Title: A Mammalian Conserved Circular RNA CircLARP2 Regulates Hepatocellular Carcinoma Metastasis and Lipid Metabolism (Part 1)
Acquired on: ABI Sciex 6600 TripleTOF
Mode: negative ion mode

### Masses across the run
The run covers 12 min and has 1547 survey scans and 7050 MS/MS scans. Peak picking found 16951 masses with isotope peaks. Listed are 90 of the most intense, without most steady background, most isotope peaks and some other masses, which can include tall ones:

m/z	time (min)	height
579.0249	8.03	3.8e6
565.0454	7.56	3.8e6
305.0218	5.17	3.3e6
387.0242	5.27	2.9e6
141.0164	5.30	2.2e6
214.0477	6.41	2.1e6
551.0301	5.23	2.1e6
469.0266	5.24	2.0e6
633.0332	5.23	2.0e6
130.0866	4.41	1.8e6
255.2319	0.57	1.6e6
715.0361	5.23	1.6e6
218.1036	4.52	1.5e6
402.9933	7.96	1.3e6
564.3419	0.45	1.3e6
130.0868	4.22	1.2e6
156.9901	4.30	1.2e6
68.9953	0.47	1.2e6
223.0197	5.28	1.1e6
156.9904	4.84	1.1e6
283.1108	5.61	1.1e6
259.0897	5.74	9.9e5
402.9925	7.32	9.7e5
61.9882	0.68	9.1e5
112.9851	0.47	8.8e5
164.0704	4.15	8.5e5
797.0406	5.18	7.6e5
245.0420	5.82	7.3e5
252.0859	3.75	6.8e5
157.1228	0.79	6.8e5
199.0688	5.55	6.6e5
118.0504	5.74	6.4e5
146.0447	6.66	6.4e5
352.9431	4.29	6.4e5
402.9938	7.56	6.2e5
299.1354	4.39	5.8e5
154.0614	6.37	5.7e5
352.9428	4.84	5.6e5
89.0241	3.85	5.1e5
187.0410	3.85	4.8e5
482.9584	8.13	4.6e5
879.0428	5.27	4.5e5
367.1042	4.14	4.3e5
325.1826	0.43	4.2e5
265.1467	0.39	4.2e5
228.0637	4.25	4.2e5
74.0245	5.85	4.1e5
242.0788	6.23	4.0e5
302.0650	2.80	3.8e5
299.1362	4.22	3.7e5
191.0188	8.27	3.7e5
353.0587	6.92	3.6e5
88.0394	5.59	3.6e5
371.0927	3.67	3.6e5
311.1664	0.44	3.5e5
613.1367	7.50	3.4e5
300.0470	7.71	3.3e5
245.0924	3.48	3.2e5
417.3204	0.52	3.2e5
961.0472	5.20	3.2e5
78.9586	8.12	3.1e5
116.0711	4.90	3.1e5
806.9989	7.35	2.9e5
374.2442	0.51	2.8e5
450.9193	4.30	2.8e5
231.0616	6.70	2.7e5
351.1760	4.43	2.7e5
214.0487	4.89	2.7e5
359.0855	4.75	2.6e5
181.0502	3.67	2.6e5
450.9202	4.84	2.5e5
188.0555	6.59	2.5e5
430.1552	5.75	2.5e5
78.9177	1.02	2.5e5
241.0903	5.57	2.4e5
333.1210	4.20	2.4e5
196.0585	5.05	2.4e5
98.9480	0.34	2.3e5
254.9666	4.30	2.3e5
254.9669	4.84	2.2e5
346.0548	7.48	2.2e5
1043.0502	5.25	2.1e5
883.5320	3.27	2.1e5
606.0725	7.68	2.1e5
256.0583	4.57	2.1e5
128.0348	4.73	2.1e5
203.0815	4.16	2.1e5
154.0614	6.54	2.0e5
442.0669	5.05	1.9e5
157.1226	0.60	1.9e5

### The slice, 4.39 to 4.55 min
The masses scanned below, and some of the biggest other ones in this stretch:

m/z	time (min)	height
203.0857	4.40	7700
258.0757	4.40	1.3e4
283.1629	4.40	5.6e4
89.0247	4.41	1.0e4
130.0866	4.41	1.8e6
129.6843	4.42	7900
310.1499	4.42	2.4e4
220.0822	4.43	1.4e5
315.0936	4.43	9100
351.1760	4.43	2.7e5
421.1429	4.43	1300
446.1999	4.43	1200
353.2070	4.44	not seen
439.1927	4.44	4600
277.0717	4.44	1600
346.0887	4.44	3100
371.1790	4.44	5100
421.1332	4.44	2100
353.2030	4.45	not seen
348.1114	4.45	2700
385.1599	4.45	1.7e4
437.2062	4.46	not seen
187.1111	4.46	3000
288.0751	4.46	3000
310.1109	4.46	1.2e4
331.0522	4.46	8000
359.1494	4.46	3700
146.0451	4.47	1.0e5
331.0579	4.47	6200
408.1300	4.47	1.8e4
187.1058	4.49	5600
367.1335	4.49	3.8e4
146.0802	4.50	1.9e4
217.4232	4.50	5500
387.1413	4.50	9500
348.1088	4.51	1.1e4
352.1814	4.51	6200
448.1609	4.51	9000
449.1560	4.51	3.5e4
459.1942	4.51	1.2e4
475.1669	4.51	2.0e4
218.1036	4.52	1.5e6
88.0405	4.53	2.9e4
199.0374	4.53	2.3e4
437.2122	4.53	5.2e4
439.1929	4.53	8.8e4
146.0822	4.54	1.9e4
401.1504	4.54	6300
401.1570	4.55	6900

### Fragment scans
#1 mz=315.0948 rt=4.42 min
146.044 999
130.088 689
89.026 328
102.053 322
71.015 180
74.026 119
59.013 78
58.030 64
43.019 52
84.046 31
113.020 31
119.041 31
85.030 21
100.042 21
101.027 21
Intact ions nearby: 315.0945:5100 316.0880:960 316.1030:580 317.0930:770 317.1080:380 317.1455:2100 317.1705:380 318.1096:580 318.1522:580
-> Ion formula C10H19O11-; adduct and structure open. This ion alone may not settle the call.

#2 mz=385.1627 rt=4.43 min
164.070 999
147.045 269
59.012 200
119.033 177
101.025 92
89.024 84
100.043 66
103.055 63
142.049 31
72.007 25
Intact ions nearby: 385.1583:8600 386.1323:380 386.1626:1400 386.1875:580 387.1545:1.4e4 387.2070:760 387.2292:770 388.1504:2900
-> Assigned ions: 147.045 C9H7O2-, 103.055 C8H7-, 101.025 C4H5O3-, 89.024 C3H5O3-. Best ion formula, uncertain: C17H25N2O8-. Estimated probability 0.59.

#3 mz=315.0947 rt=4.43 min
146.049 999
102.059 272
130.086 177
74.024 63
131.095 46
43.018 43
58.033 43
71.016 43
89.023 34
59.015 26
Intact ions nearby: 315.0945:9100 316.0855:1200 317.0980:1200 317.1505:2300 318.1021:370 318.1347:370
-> Ion formula C10H19O11-; adduct and structure open. This ion alone may not settle the call. Some main peaks are unassigned, so the spectrum may be mixed.

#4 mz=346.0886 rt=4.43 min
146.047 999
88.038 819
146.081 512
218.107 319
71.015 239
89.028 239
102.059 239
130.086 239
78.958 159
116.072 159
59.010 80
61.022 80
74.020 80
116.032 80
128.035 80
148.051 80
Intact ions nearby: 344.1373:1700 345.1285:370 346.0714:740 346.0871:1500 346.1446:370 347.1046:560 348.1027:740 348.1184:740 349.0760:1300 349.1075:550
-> Best ion formula, uncertain: C11H21ClNO9-. This ion alone may not settle the call. Estimated probability 0.52.

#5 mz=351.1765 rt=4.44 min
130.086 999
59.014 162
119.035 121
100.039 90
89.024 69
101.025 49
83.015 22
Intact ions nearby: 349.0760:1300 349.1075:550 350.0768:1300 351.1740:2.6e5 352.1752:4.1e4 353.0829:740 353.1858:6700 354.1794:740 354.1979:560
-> Fragment formulas: 130.086 C6H12NO2-, 119.035 C4H7O4-, 101.025 C4H5O3-, 100.039 C4H6NO2-, 89.024 C3H5O3-, 59.014 C2H3O2-. Best ion formula, uncertain: C14H27N2O8-. Estimated probability 0.52.

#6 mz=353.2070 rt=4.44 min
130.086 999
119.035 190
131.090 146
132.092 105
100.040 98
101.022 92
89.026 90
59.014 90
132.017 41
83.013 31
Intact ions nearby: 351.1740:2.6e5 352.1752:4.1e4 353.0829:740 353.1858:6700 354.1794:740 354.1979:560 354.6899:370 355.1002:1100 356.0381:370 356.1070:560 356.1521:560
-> By mass alone: 100.040 C4H6NO2-, 59.014 C2H3O2-. Tentative formulas, best first: C18H29N2O5- 0.47.

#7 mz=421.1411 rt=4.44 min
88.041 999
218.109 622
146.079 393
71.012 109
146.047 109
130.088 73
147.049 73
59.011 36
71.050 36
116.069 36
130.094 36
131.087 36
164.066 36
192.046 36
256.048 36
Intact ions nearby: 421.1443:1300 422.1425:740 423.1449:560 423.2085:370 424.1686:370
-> By mass alone: 88.041 C3H6NO2-.

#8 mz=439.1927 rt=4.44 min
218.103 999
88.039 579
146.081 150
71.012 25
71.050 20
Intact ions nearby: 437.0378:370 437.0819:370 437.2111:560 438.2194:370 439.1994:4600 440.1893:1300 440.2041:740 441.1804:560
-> By mass alone: 146.081 C6H12NO3-, 88.039 C3H6NO2-. Tentative formulas, best first: C17H31N2O11- 0.50.

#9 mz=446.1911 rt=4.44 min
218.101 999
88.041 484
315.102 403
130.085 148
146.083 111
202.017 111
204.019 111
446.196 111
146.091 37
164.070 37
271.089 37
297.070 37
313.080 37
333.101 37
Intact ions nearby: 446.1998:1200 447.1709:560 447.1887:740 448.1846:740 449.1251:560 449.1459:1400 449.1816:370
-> By mass alone: 146.083 C6H12NO3-, 88.041 C3H6NO2-.

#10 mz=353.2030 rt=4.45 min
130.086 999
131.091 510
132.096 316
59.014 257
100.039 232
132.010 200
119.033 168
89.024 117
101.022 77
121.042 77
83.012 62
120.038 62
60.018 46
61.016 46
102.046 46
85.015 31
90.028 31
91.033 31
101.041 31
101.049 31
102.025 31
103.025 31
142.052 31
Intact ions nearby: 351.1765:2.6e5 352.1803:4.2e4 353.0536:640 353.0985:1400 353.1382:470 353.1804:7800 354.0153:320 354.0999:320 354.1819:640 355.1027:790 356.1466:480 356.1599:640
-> By mass alone: 89.024 C3H5O3-, 59.014 C2H3O2-.

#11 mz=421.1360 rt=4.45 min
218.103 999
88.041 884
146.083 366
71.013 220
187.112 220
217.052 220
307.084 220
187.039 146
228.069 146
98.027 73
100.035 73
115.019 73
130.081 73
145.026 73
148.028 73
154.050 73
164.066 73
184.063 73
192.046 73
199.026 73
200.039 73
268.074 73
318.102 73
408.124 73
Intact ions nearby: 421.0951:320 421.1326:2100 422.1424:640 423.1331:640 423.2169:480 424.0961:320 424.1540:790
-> By mass alone: 146.083 C6H12NO3-, 88.041 C3H6NO2-, 71.013 C3H3O2-. Tentative formulas, best first: C18H21N4O8- 0.24.

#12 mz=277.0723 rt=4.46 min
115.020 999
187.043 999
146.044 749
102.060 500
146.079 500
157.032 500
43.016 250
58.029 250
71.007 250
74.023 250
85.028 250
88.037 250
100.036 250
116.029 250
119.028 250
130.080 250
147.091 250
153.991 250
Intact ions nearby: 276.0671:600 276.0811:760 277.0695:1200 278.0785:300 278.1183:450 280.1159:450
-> Losses from the precursor: C6H10O5 to 115.020. By mass alone: 58.029 C2H4NO-.

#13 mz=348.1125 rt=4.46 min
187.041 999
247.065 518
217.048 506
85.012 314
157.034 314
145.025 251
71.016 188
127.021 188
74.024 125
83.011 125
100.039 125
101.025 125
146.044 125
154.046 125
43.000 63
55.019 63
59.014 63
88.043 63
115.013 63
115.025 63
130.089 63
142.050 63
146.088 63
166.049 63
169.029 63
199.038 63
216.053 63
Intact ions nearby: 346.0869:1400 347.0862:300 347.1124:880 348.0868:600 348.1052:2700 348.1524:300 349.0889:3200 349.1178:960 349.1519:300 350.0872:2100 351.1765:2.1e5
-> By mass alone: 74.024 C2H4NO2-, 59.014 C2H3O2-, 55.019 C3H3O-.

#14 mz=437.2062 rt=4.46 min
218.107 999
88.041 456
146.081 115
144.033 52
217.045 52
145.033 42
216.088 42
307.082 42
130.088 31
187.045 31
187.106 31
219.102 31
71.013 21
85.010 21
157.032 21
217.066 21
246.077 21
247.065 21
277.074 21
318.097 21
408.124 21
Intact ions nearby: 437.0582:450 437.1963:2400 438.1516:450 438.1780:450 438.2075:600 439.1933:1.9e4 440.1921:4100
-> By mass alone: 146.081 C6H12NO3-, 88.041 C3H6NO2-.

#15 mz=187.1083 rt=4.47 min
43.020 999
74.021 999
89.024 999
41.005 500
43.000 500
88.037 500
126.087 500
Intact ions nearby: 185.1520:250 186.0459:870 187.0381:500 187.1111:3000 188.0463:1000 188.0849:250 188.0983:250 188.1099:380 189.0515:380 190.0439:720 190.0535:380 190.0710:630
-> Ion formula C8H15N2O3-; adduct and structure open. This scan alone may not settle the call. Some main peaks are unassigned, so the spectrum may be mixed.

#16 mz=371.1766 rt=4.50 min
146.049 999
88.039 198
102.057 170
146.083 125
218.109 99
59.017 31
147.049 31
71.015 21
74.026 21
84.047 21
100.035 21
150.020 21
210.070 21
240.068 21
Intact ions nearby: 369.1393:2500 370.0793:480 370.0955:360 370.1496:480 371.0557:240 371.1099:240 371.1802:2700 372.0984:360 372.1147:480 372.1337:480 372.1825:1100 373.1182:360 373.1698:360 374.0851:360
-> By mass alone: 146.083 C6H12NO3-, 88.039 C3H6NO2-. Tentative formulas, best first: C21H24FN2O3- 0.12.

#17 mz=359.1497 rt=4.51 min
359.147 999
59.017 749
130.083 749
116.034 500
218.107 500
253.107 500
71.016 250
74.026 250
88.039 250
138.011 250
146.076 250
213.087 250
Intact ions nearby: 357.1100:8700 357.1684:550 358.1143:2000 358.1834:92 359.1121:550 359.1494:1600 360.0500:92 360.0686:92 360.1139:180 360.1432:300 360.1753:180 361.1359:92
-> Best ion formula, uncertain: C20H23O6-. Some main peaks are unassigned, so the spectrum may be mixed.

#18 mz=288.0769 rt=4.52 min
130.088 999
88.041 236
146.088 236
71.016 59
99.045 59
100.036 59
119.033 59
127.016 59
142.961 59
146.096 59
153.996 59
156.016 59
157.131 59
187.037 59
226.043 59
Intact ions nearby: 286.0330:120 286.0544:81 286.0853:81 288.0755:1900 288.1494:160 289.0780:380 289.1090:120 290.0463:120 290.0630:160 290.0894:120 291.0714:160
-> By mass alone: 88.041 C3H6NO2-.

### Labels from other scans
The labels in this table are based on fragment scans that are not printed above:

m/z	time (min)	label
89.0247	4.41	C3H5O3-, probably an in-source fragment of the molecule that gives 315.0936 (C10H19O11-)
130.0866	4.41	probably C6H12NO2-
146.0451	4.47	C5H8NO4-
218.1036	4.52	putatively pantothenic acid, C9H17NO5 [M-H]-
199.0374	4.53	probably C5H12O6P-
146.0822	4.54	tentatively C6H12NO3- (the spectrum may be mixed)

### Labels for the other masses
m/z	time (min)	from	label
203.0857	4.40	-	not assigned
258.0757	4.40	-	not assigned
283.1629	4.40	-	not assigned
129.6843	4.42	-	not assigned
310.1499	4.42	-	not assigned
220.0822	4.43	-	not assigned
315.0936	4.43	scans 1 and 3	probably C10H19O11-
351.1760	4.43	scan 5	tentatively C14H27N2O8-
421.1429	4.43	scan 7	not assigned
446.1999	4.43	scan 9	not assigned
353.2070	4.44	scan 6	not assigned
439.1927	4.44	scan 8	not assigned
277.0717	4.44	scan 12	not assigned
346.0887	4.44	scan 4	tentatively C11H21ClNO9-
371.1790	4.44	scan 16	not assigned
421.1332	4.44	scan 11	not assigned
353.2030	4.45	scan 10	not assigned
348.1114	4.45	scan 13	not assigned
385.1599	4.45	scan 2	tentatively C17H25N2O8-
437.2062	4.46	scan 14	not assigned
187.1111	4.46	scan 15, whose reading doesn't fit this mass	not assigned
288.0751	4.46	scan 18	not assigned
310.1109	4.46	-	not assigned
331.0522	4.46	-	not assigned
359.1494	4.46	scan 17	tentatively C20H23O6- (the spectrum may be mixed)
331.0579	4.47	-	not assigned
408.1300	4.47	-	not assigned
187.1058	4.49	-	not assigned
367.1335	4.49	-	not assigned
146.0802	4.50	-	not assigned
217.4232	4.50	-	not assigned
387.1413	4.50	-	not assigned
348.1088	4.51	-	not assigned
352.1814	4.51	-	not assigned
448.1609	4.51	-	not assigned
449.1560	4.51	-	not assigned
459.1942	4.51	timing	probably [2M+Na-2H]- of the molecule that gives 218.1036 (putatively pantothenic acid)
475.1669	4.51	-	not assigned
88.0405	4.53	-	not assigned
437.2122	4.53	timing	probably [2M-H]- of the molecule that gives 218.1036 (putatively pantothenic acid)
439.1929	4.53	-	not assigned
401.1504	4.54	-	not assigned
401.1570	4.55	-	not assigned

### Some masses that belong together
- At 4.52 min, 3 masses probably come from one molecule, putatively pantothenic acid (C9H17NO5): 218.1036 [M-H]-, 437.2122 [2M-H]- and 459.1942 [2M+Na-2H]-.